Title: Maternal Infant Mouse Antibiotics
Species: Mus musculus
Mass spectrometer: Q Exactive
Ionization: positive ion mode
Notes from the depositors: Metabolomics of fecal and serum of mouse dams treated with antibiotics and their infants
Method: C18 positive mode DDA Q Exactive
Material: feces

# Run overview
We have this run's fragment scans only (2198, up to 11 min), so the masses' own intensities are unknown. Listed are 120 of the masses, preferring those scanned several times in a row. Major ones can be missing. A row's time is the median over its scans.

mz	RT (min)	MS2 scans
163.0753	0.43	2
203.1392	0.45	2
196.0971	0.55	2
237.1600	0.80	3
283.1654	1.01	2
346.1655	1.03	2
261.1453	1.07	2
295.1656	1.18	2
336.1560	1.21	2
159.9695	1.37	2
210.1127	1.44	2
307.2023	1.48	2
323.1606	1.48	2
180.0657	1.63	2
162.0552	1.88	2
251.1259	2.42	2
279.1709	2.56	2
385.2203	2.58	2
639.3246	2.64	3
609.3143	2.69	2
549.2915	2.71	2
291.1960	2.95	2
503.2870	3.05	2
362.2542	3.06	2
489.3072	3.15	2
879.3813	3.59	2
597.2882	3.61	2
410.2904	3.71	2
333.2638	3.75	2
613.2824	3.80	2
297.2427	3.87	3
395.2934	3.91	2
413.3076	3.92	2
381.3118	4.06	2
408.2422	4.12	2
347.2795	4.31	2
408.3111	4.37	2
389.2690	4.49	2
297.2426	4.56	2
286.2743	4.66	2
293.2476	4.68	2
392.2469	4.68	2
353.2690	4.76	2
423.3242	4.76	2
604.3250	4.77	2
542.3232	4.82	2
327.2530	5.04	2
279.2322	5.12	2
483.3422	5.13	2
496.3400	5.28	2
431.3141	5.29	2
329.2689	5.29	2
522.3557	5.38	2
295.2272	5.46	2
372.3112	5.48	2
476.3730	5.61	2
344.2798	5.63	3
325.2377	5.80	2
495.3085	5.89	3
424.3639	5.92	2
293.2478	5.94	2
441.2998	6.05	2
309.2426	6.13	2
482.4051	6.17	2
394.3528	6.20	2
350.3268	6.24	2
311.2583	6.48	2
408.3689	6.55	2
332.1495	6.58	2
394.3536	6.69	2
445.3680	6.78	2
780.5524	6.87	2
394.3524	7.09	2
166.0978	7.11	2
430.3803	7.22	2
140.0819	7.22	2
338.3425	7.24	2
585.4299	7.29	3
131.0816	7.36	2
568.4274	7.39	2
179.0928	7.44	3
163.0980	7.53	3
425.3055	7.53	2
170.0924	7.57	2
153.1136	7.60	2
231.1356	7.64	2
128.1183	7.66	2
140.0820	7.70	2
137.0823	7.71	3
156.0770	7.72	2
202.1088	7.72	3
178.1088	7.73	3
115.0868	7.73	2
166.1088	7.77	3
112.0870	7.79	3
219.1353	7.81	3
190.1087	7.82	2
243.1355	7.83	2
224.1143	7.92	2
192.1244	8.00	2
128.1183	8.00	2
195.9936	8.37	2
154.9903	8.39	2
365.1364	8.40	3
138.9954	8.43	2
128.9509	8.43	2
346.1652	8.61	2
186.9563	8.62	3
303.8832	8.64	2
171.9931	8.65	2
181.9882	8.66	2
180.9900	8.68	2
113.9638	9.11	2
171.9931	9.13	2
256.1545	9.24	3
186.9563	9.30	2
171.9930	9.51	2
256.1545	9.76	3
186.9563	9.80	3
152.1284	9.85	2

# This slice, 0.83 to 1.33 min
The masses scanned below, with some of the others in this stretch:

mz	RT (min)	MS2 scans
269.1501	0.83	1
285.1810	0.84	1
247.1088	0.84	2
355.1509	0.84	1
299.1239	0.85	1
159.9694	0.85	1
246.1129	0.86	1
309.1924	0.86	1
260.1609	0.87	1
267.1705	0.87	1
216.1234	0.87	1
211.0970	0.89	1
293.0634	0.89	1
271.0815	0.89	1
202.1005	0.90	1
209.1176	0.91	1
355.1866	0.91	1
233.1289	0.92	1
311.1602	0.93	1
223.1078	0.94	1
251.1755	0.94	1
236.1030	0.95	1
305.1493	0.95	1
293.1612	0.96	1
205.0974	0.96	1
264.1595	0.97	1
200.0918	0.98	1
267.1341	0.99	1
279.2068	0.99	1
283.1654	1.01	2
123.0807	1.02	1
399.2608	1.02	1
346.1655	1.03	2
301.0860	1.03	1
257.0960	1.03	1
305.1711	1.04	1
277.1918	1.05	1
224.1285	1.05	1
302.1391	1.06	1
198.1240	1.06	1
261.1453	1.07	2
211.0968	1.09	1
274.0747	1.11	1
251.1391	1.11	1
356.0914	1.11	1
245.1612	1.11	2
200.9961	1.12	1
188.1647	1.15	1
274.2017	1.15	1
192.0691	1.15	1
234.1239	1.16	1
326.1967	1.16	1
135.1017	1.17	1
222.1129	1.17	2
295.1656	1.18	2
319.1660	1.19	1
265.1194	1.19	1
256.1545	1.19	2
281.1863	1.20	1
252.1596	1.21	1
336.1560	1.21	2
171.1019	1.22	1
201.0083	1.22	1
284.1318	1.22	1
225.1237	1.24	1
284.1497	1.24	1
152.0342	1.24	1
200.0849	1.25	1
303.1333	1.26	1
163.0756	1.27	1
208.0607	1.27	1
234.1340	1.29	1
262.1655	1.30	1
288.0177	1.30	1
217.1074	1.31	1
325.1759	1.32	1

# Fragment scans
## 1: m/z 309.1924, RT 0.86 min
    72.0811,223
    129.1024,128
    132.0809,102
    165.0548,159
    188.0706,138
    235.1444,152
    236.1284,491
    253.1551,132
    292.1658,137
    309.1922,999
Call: Tentative composition C15H25N4O3+. Another ion of the same compound would help confirm this. Confidence 0.80.
Peak formulas, by exact mass: 309.1922 = C15H25N4O3+ precursor | 292.1658 = C15H22N3O3+ (NH3 lost) | 253.1551 = C13H21N2O3+ (C2H4N2 lost) | 236.1284 = C13H18NO3+ (C2H7N3 lost) | 235.1444 = C13H19N2O2+ (C2H6N2O lost) | 165.0548 = C9H9O3+ (C6H16N4 lost) | 132.0809 = C9H10N+ (C6H15N3O3 lost) | 129.1024 = C6H13N2O+ (C9H12N2O2 lost) | 72.0811 = C4H10N+

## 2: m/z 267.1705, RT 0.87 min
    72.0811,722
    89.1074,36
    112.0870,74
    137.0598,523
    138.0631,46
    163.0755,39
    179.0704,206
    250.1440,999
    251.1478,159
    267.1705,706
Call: The ion is C14H23N2O3+. Confidence 1.00. Class: Phenols.
Peak formulas, by exact mass: 267.1705 = C14H23N2O3+ precursor | 250.1440 = C14H20NO3+ (NH3 lost) | 179.0704 = C10H11O3+ (C4H12N2 lost) | 137.0598 = C8H9O2+ (C6H14N2O lost) | 72.0811 = C4H10N+ (C10H13NO3 lost)

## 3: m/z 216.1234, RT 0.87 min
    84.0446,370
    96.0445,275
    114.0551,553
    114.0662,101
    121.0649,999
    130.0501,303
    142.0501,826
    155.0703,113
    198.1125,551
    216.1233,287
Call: C10H18NO4+; most likely C10H17NO4 as [M+H]+. No structure assigned. Confidence 0.97.
Peak formulas, by exact mass: 216.1233 = C10H18NO4+ precursor | 198.1125 = C10H16NO3+ (H2O lost) | 155.0703 = C8H11O3+ (C2H7NO lost) | 142.0501 = C6H8NO3+ (C4H10O lost) | 130.0501 = C5H8NO3+ (C5H10O lost) | 121.0649 = C8H9O+ | 114.0551 = C5H8NO2+ (C5H10O2 lost) | 96.0445 = C5H6NO+ (C5H12O3 lost) | 84.0446 = C4H6NO+ (C6H12O3 lost)
Ranked candidates for C10H17NO4 [M+H]+: CC(C)(O)CCN1C(=O)CCC1C(=O)O (0.42) | something else (0.58)

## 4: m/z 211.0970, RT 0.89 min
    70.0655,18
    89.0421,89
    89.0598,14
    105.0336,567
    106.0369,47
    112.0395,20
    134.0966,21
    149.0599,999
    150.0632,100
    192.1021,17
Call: C11H15O4+; most likely C11H14O4 as [M+H]+. No structure assigned. Confidence 0.99. Class: Benzene and substituted derivatives.
Peak formulas, by exact mass: 149.0599 = C9H9O2+ (C2H6O2 lost) | 105.0336 = C7H5O+ (C4H10O3 lost)
Ranked candidates for C11H14O4 [M+H]+: 2-(2-Hydroxyethoxy)ethyl benzoate, O=C(OCCOCCO)c1ccccc1 (0.57) | something else (0.43)

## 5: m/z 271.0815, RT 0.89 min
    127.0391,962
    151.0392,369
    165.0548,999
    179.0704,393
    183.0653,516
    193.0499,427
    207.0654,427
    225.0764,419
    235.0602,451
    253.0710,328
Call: C12H15O7+ fits the precursor's mass; [M+H]+ of C12H14O7. Structure not assigned.
Peak formulas, by exact mass: 253.0710 = C12H13O6+ (H2O lost) | 235.0602 = C12H11O5+ (2 H2O lost) | 225.0764 = C11H13O5+ (CH2O2 lost) | 207.0654 = C11H11O4+ (CH2O2 + H2O lost) | 193.0499 = C10H9O4+ (C2H6O3 lost) | 183.0653 = C9H11O4+ (C3H4O3 lost) | 179.0704 = C10H11O3+ (C2H4O4 lost) | 165.0548 = C9H9O3+ (C3H6O4 lost) | 151.0392 = C8H7O3+ (C4H8O4 lost) | 127.0391 = C6H7O3+ (C6H8O4 lost)

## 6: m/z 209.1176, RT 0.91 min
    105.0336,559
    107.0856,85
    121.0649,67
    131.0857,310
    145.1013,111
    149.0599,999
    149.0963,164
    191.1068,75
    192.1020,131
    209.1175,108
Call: The ion is C12H17O3+. Confidence 0.99.
Peak formulas, by exact mass: 209.1175 = C12H17O3+ precursor | 191.1068 = C12H15O2+ (H2O lost) | 149.0963 = C10H13O+ (C2H4O2 lost) | 149.0599 = C9H9O2+ (C3H8O lost) | 145.1013 = C11H13+ (CH2O2 + H2O lost) | 131.0857 = C10H11+ (C2H6O3 lost) | 121.0649 = C8H9O+ (C4H8O2 lost) | 107.0856 = C8H11+ (C4H6O3 lost) | 105.0336 = C7H5O+ (C5H12O2 lost)

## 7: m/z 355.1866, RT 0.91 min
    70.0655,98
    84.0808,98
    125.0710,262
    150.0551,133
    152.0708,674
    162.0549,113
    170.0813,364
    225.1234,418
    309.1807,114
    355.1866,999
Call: C17H27N2O6+ fits the precursor's mass; [M+H]+ of C17H26N2O6. Structure not assigned.
Peak formulas, by exact mass: 355.1866 = C17H27N2O6+ precursor | 309.1807 = C16H25N2O4+ (CH2O2 lost) | 225.1234 = C11H17N2O3+ (C6H10O3 lost) | 170.0813 = C8H12NO3+ (C9H15NO3 lost) | 162.0549 = C9H8NO2+ (C8H19NO4 lost) | 152.0708 = C8H10NO2+ | 150.0551 = C8H8NO2+ | 125.0710 = C6H9N2O+ | 84.0808 = C5H10N+ | 70.0655 = C4H8N+

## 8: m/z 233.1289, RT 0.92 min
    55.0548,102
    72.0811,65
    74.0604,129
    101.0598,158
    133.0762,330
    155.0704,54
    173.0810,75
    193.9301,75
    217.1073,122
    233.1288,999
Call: The ion is C13H17N2O2+. May be an in-source fragment. Confidence 0.97.
Peak formulas, by exact mass: 233.1288 = C13H17N2O2+ precursor | 133.0762 = C8H9N2+ (C5H8O2 lost) | 101.0598 = C5H9O2+ (C8H8N2 lost) | 74.0604 = C3H8NO+ (C10H9NO lost) | 72.0811 = C4H10N+ (C9H7NO2 lost) | 55.0548 = C4H7+ (C9H10N2O2 lost)

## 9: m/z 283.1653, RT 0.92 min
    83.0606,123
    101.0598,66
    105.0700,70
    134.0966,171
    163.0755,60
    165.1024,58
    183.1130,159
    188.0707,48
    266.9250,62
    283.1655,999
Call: Tentative composition C14H23N2O4+. Confidence 0.78.
Peak formulas, by exact mass: 283.1655 = C14H23N2O4+ precursor | 188.0707 = C11H10NO2+ | 183.1130 = C9H15N2O2+ (C5H8O2 lost) | 165.1024 = C9H13N2O+ (C5H10O3 lost) | 163.0755 = C10H11O2+ (C4H12N2O2 lost) | 134.0966 = C9H12N+ (C5H11NO4 lost) | 105.0700 = C8H9+ (C6H14N2O4 lost) | 101.0598 = C5H9O2+ (C9H14N2O2 lost) | 83.0606 = C4H7N2+

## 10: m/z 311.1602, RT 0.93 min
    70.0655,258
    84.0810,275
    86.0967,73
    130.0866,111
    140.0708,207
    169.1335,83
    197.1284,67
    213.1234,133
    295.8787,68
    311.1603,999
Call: Tentative composition C15H23N2O5+. Confidence 0.76.
Peak formulas, by exact mass: 311.1603 = C15H23N2O5+ precursor | 213.1234 = C10H17N2O3+ (C5H6O2 lost) | 197.1284 = C10H17N2O2+ (C5H6O3 lost) | 169.1335 = C9H17N2O+ (C6H6O4 lost) | 140.0708 = C7H10NO2+ (C8H13NO3 lost) | 130.0866 = C6H12NO2+ (C9H11NO3 lost) | 86.0967 = C5H12N+ | 84.0810 = C5H10N+ | 70.0655 = C4H8N+

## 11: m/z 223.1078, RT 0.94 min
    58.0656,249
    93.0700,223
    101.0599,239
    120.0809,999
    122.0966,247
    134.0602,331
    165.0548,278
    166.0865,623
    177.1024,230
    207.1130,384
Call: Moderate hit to Glycyl-L-phenylalanine, NCC(=O)NC(Cc1ccccc1)C(=O)O; C11H14N2O3 as [M+H]+. The formula is firmer than the structure. Class: Carboxylic acids and derivatives.
Peak formulas, by exact mass: 177.1024 = C10H13N2O+ (CH2O2 lost) | 166.0865 = C9H12NO2+ (C2H3NO lost) | 165.0548 = C9H9O3+ (C2H6N2 lost) | 134.0602 = C8H8NO+ (C3H7NO2 lost) | 122.0966 = C8H12N+ (C3H3NO3 lost) | 120.0809 = C8H10N+ (C3H5NO3 lost) | 101.0599 = C5H9O2+ (C6H6N2O lost) | 93.0700 = C7H9+ (C4H6N2O3 lost) | 58.0656 = C3H8N+ (C8H7NO3 lost)

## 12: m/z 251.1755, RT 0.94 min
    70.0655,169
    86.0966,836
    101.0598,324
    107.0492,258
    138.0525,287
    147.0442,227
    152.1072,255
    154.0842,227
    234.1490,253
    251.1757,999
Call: The ion is C14H23N2O2+. Confidence 0.93.
Peak formulas, by exact mass: 251.1757 = C14H23N2O2+ precursor | 234.1490 = C14H20NO2+ (NH3 lost) | 152.1072 = C9H14NO+ (C5H9NO lost) | 107.0492 = C7H7O+ (C7H16N2O lost) | 101.0598 = C5H9O2+ (C9H14N2 lost) | 86.0966 = C5H12N+ (C9H11NO2 lost) | 70.0655 = C4H8N+ (C10H15NO2 lost)

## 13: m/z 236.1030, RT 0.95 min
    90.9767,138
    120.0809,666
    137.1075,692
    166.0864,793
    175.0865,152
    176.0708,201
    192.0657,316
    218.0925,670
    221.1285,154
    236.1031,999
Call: Tentative composition C11H14N3O3+. This spectrum alone may not be enough to confirm it. Confidence 0.84.
Peak formulas, by exact mass: 236.1031 = C11H14N3O3+ precursor | 218.0925 = C11H12N3O2+ (H2O lost) | 192.0657 = C10H10NO3+ (CH4N2 lost) | 176.0708 = C10H10NO2+ (CH4N2O lost) | 175.0865 = C10H11N2O+ (CH3NO2 lost) | 166.0864 = C9H12NO2+ (C2H2N2O lost) | 137.1075 = C8H13N2+ (C3HNO3 lost) | 120.0809 = C8H10N+ (C3H4N2O3 lost)
Ranked candidates for C11H13N3O3 [M+H]+: 4-[(2-oxo-1,3-dihydrobenzimidazol-5-yl)amino]butanoic acid, O=C(O)CCCNc1ccc2[nH]c(=O)[nH]c2c1 (0.35) | something else (0.65)

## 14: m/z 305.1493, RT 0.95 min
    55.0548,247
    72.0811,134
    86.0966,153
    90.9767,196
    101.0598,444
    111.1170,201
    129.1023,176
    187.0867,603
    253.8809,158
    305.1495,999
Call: Small ions: 129.1023 C6H13N2O+, 111.1170 C8H15+, 101.0598 C5H9O2+, 86.0966 C5H12N+, 72.0811 C4H10N+, 55.0548 C4H7+. Candidate ion formulas, none certain: C16H21N2O4+ 0.13. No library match.

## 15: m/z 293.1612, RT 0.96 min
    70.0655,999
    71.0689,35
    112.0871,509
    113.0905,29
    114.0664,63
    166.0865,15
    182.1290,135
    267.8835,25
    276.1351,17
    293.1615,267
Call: Tentative composition C14H21N4O3+. Confidence 0.58.
Peak formulas, by exact mass: 293.1615 = C14H21N4O3+ precursor | 182.1290 = C9H16N3O+ (C5H5NO2 lost) | 114.0664 = C4H8N3O+ (C10H13NO2 lost) | 112.0871 = C5H10N3+ (C9H11NO3 lost) | 70.0655 = C4H8N+

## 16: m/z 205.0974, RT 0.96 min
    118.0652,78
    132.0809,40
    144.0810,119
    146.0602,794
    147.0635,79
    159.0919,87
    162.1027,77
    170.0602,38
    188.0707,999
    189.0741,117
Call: Neutral formula C11H12N2O2 ([M+H]+); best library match Tryptophan, SMILES c1ccc2c(CC(N)C(=O)O)c[nH]c2c1. Ambiguous: O=C(O)CNCc1c[nH]c2ccccc12 fits too. (Organoheterocyclic compounds / Indoles and derivatives).
Peak formulas, by exact mass: 188.0707 = C11H10NO2+ (NH3 lost) | 170.0602 = C11H8NO+ (H2O + NH3 lost) | 159.0919 = C10H11N2+ (CH2O2 lost) | 146.0602 = C9H8NO+ (C2H5NO lost) | 144.0810 = C10H10N+ (CH3NO2 lost) | 132.0809 = C9H10N+ (C2H3NO2 lost) | 118.0652 = C8H8N+ (C3H5NO2 lost)

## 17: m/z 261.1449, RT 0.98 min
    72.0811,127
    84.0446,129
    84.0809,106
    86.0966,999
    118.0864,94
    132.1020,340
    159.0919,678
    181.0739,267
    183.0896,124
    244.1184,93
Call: C11H21N2O5+; most likely C11H20N2O5 as [M+H]+. No structure assigned. Confidence 0.96. Class: Carboxylic acids and derivatives.
Peak formulas, by exact mass: 244.1184 = C11H18NO5+ (NH3 lost) | 183.0896 = C9H13NO3+• | 181.0739 = C9H11NO3+• | 159.0919 = C10H11N2+ | 132.1020 = C6H14NO2+ (C5H7NO3 lost) | 118.0864 = C5H12NO2+ (C6H9NO3 lost) | 86.0966 = C5H12N+ (C6H9NO5 lost) | 84.0809 = C5H10N+ (C6H11NO5 lost) | 84.0446 = C4H6NO+ (C7H15NO4 lost) | 72.0811 = C4H10N+ (C7H11NO5 lost)

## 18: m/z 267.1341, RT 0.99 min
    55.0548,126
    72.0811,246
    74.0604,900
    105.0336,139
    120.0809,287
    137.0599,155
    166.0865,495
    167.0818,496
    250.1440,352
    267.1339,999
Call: [M+H]+ of C13H18N2O4. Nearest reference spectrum H-Thr-Phe-OH, CC(O)C(N)C(=O)NC(Cc1ccccc1)C(=O)O; the fit is partial, so an isomer is as likely. Belongs to Carboxylic acids and derivatives.
Peak formulas, by exact mass: 267.1339 = C13H19N2O4+ precursor | 166.0865 = C9H12NO2+ (C4H7NO2 lost) | 137.0599 = C8H9O2+ (C5H10N2O2 lost) | 120.0809 = C8H10N+ (C5H9NO4 lost) | 74.0604 = C3H8NO+ (C10H11NO3 lost) | 72.0811 = C4H10N+ (C9H9NO4 lost)

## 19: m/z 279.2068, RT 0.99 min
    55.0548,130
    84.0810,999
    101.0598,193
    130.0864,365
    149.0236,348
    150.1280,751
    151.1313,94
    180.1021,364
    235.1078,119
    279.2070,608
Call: The ion is C16H27N2O2+. Confidence 0.99. Class: Carboxylic acids and derivatives.
Peak formulas, by exact mass: 279.2070 = C16H27N2O2+ precursor | 180.1021 = C10H14NO2+ (C6H13N lost) | 150.1280 = C10H16N+ (C6H11NO2 lost) | 130.0864 = C6H12NO2+ (C10H15N lost) | 101.0598 = C5H9O2+ (C11H18N2 lost) | 84.0810 = C5H10N+ (C11H17NO2 lost) | 55.0548 = C4H7+

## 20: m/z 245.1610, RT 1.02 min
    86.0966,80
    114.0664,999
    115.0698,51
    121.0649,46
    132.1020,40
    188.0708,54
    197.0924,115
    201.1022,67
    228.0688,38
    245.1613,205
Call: C10H21N4O3+; most likely C10H20N4O3 as [M+H]+. No structure assigned. Confidence 0.93. Class: Carboxylic acids and derivatives.
Peak formulas, by exact mass: 245.1613 = C10H21N4O3+ precursor | 121.0649 = C8H9O+ | 114.0664 = C4H8N3O+ (C6H13NO2 lost) | 86.0966 = C5H12N+ (C5H9N3O3 lost)
Ranked candidates for C10H20N4O3 [M+H]+: CCC(C)C(NC(=O)CN(C)C(=N)N)C(=O)O (0.15) | CC(C)CC(NC(=O)CN(C)C(=N)N)C(=O)O (0.11) | something else (0.74)

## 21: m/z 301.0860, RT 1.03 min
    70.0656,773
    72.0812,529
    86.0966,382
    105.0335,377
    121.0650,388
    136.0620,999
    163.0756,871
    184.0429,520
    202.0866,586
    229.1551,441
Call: Small ions: 136.0620 C5H6N5+, 121.0650 C8H9O+, 86.0966 C5H12N+, 72.0812 C4H10N+, 70.0656 C4H8N+. Formula: undetermined. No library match.

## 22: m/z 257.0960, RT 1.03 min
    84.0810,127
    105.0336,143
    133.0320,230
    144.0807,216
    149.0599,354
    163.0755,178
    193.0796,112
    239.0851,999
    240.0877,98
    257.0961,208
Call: The ion is C11H17N2O3S+. Confidence 0.97.
Peak formulas, by exact mass: 257.0961 = C11H17N2O3S+ precursor | 239.0851 = C11H15N2O2S+ (H2O lost) | 193.0796 = C10H13N2S+ (CH2O2 + H2O lost) | 163.0755 = C10H11O2+ (CH6N2OS lost) | 149.0599 = C9H9O2+ (C2H8N2OS lost) | 144.0807 = C10H10N+ | 133.0320 = C5H9O2S+ (C6H8N2O lost) | 105.0336 = C7H5O+ (C4H12N2O2S lost) | 84.0810 = C5H10N+ (C6H7NO3S lost)

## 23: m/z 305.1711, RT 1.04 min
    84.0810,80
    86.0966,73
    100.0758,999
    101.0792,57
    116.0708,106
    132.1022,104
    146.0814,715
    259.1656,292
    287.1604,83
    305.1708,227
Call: C13H25N2O6+; most likely C13H24N2O6 as [M+H]+. No structure assigned. Confidence 0.99. Class: Carboxylic acids and derivatives.
Peak formulas, by exact mass: 305.1708 = C13H25N2O6+ precursor | 287.1604 = C13H23N2O5+ (H2O lost) | 259.1656 = C12H23N2O4+ (CH2O2 lost) | 146.0814 = C6H12NO3+ (C7H13NO3 lost) | 132.1022 = C6H14NO2+ (C7H11NO4 lost) | 116.0708 = C5H10NO2+ (C8H15NO4 lost) | 100.0758 = C5H10NO+ | 86.0966 = C5H12N+ | 84.0810 = C5H10N+
Ranked candidates for C13H24N2O6 [M+H]+: CCC(C)C(NC(=O)C(NC(C)C(=O)O)C(C)O)C(=O)O (in silico) (0.05) | CCC(C)C(NC(=O)C(C)NC(C(=O)O)C(C)O)C(=O)O (in silico) (0.05) | something else (0.90)

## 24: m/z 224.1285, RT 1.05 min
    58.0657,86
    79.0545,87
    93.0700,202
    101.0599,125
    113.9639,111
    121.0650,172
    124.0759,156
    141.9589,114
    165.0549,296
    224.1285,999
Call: The ion is C12H18NO3+. Confidence 0.97.
Peak formulas, by exact mass: 224.1285 = C12H18NO3+ precursor | 165.0549 = C9H9O3+ (C3H9N lost) | 124.0759 = C7H10NO+ (C5H8O2 lost) | 121.0650 = C8H9O+ (C4H9NO2 lost) | 101.0599 = C5H9O2+ (C7H9NO lost) | 93.0700 = C7H9+ (C5H9NO3 lost) | 79.0545 = C6H7+ (C6H11NO3 lost) | 58.0657 = C3H8N+ (C9H10O3 lost)

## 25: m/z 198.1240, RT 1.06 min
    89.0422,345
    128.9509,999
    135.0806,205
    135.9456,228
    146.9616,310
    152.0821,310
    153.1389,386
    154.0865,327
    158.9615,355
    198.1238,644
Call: Tentative composition C9H16N3O2+. This spectrum alone may not be enough to confirm it. Some main peaks are unassigned, so the spectrum may be mixed.

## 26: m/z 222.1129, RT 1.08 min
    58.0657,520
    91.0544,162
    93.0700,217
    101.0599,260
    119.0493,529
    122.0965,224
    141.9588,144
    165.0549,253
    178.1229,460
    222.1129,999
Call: The ion is C12H16NO3+. Confidence 1.00.
Peak formulas, by exact mass: 222.1129 = C12H16NO3+ precursor | 178.1229 = C11H16NO+ (CO2 lost) | 165.0549 = C9H9O3+ (C3H7N lost) | 122.0965 = C8H12N+ (C4H4O3 lost) | 119.0493 = C8H7O+ (C4H9NO2 lost) | 101.0599 = C5H9O2+ (C7H7NO lost) | 93.0700 = C7H9+ (C5H7NO3 lost) | 91.0544 = C7H7+ (C5H9NO3 lost) | 58.0657 = C3H8N+ (C9H8O3 lost)

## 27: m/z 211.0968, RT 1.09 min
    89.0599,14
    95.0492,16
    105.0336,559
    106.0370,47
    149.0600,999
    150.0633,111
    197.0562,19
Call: C11H15O4+; most likely C11H14O4 as [M+H]+. No structure assigned. Confidence 1.00. Class: Benzene and substituted derivatives.
Peak formulas, by exact mass: 149.0600 = C9H9O2+ (C2H6O2 lost) | 105.0336 = C7H5O+ (C4H10O3 lost)
Ranked candidates for C11H14O4 [M+H]+: 2-(2-Hydroxyethoxy)ethyl benzoate, O=C(OCCOCCO)c1ccccc1 (0.57) | something else (0.43)

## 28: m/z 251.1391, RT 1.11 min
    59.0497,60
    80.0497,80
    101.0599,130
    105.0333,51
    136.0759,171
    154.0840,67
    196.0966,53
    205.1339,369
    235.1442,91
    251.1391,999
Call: C13H19N2O3+; most likely C13H18N2O3 as [M+H]+. No structure assigned. Confidence 0.78.
Peak formulas, by exact mass: 251.1391 = C13H19N2O3+ precursor | 205.1339 = C12H17N2O+ (CH2O2 lost) | 196.0966 = C10H14NO3+ (C3H5N lost) | 136.0759 = C8H10NO+ (C5H9NO2 lost) | 105.0333 = C7H5O+ (C6H14N2O2 lost) | 101.0599 = C5H9O2+ (C8H10N2O lost) | 80.0497 = C5H6N+ (C8H13NO3 lost) | 59.0497 = C3H7O+ (C10H12N2O2 lost)

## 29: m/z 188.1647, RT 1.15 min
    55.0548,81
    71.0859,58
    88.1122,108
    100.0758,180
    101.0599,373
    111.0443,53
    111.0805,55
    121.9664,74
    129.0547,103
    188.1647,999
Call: C10H22NO2+; most likely C10H21NO2 as [M+H]+. No structure assigned. Confidence 0.97.
Peak formulas, by exact mass: 188.1647 = C10H22NO2+ precursor | 111.0805 = C7H11O+ | 101.0599 = C5H9O2+ (C5H13N lost) | 100.0758 = C5H10NO+ (C5H12O lost) | 88.1122 = C5H14N+ (C5H8O2 lost) | 71.0859 = C5H11+ (C5H11NO2 lost) | 55.0548 = C4H7+ (C6H15NO2 lost)

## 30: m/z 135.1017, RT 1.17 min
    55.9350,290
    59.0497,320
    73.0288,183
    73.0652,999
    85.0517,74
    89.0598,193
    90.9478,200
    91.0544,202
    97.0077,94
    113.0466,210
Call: C6H15O3+; most likely C6H14O3 as [M+H]+. No structure assigned. Confidence 0.98. Class: Organooxygen compounds.
Peak formulas, by exact mass: 89.0598 = C4H9O2+ (C2H6O lost) | 73.0652 = C4H9O+ (C2H6O2 lost) | 73.0288 = C3H5O2+ | 59.0497 = C3H7O+ (C3H8O2 lost)

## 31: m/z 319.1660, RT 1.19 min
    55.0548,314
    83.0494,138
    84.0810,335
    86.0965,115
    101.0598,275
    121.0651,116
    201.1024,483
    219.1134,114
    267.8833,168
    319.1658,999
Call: Small ions: 121.0651 C8H9O+, 101.0598 C5H9O2+, 86.0965 C5H12N+, 84.0810 C5H10N+, 83.0494 C5H7O+, 55.0548 C4H7+. Candidate ion formulas, none certain: C17H23N2O4+ 0.35. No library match.

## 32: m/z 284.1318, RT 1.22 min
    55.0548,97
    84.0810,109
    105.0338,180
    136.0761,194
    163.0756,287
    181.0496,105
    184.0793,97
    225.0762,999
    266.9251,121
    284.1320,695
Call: Small ions: 136.0761 C8H10NO+, 84.0810 C5H10N+, 55.0548 C4H7+. Formula: undetermined. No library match.

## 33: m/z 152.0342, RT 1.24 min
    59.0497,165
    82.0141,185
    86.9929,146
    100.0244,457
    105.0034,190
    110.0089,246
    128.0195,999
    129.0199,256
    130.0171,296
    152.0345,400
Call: Small ions: 59.0497 C3H7O+. Formula: undetermined. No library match.

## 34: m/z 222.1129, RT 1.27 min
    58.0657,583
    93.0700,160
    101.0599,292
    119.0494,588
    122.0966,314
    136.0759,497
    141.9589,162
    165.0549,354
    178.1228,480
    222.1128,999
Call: The ion is C12H16NO3+. Confidence 1.00.
Peak formulas, by exact mass: 222.1128 = C12H16NO3+ precursor | 178.1228 = C11H16NO+ (CO2 lost) | 165.0549 = C9H9O3+ (C3H7N lost) | 136.0759 = C8H10NO+ (C4H6O2 lost) | 122.0966 = C8H12N+ (C4H4O3 lost) | 119.0494 = C8H7O+ (C4H9NO2 lost) | 101.0599 = C5H9O2+ (C7H7NO lost) | 93.0700 = C7H9+ (C5H7NO3 lost) | 58.0657 = C3H8N+ (C9H8O3 lost)
Ranked candidates for C12H16NO3 [M]+: C[N+](C)(C)CC(=O)c1ccc(C(=O)O)cc1 (in silico) (0.13) | something else (0.87)

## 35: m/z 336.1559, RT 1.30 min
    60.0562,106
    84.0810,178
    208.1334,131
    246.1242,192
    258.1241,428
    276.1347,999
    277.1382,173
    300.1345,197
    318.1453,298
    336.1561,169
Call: C16H22N3O5+; most likely C16H21N3O5 as [M+H]+. No structure assigned. Confidence 0.93.
Peak formulas, by exact mass: 336.1561 = C16H22N3O5+ precursor | 318.1453 = C16H20N3O4+ (H2O lost) | 300.1345 = C16H18N3O3+ (2 H2O lost) | 276.1347 = C14H18N3O3+ (C2H4O2 lost) | 258.1241 = C14H16N3O2+ (C2H6O3 lost) | 246.1242 = C13H16N3O2+ (C3H6O3 lost) | 208.1334 = C12H18NO2+ (C4H4N2O3 lost) | 84.0810 = C5H10N+

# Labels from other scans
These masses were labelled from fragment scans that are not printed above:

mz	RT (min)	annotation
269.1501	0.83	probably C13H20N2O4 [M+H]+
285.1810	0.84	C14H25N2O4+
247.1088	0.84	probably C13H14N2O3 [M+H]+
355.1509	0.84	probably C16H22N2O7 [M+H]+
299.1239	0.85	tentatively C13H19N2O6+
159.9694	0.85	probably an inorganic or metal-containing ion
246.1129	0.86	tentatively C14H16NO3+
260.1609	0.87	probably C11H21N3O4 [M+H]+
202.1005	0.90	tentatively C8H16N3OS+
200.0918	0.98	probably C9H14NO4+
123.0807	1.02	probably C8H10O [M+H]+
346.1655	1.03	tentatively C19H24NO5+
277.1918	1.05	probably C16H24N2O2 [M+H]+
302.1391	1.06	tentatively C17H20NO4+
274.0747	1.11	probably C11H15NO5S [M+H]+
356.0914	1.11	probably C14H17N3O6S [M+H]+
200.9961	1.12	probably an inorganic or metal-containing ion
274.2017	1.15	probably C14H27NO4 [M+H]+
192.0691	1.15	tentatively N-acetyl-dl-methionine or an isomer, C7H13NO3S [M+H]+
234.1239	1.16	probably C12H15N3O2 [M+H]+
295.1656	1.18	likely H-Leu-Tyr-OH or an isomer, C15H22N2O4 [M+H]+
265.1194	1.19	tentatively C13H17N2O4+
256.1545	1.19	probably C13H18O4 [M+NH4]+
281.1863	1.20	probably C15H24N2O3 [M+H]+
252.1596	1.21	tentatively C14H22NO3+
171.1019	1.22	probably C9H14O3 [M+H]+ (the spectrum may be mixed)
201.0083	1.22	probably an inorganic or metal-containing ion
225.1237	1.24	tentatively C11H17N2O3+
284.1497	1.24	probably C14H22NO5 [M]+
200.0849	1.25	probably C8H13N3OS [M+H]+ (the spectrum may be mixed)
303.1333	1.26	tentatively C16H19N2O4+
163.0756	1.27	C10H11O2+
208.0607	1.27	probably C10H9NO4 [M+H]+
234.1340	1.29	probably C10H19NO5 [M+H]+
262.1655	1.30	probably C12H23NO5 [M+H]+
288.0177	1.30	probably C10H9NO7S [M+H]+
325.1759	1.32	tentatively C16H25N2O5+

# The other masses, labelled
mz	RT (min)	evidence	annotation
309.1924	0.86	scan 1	tentatively C15H25N4O3+
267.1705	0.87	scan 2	C14H23N2O3+
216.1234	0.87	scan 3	probably C10H17NO4 [M+H]+
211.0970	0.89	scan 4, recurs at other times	probably C11H14O4 [M+H]+ (perhaps background, or a peak's tail)
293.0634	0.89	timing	probably [M+Na]+ of the molecule that gives 271.0815 (C12H14O7)
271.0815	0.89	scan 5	probably C12H14O7 [M+H]+
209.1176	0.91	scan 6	C12H17O3+
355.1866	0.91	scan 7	probably C17H26N2O6 [M+H]+
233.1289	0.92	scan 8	probably C13H17N2O2+
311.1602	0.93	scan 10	tentatively C15H23N2O5+
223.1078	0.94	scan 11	tentatively Glycyl-L-phenylalanine or an isomer, C11H14N2O3 [M+H]+
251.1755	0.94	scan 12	C14H23N2O2+
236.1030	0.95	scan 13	tentatively C11H14N3O3+
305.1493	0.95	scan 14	unlabelled
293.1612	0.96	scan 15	tentatively C14H21N4O3+
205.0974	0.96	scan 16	putatively Tryptophan or an isomer, C11H12N2O2 [M+H]+
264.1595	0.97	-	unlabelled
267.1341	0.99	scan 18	tentatively H-Thr-Phe-OH or an isomer, C13H18N2O4 [M+H]+
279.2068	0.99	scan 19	C16H27N2O2+
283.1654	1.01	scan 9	tentatively C14H23N2O4+
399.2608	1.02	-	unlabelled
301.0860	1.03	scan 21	unlabelled
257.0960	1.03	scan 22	C11H17N2O3S+
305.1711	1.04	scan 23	probably C13H24N2O6 [M+H]+
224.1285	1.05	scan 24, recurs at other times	C12H18NO3+ (perhaps background, or a peak's tail)
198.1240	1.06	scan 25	tentatively C9H16N3O2+ (the spectrum may be mixed)
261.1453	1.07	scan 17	probably C11H20N2O5 [M+H]+
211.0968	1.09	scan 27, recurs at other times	probably C11H14O4 [M+H]+ (perhaps background, or a peak's tail)
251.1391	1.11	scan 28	probably C13H18N2O3 [M+H]+
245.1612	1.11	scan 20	probably C10H20N4O3 [M+H]+
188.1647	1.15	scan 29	probably C10H21NO2 [M+H]+
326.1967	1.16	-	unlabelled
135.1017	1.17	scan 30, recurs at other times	probably C6H14O3 [M+H]+ (perhaps background, or a peak's tail)
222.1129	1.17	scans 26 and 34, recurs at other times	C12H16NO3+ (perhaps background, or a peak's tail)
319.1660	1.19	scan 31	unlabelled
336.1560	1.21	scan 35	probably C16H21N3O5 [M+H]+
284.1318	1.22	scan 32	unlabelled
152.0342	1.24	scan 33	unlabelled
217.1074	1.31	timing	probably [M+H-NH3]+ of the molecule that gives 234.1340 (C10H19NO5)

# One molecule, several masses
- At 0.89 min, 2 masses probably come from one molecule, C12H14O7: 271.0815 [M+H]+ and 293.0634 [M+Na]+.
- At 1.29 min, 2 masses probably come from one molecule, C10H19NO5: 234.1340 [M+H]+ and 217.1074 [M+H-NH3]+.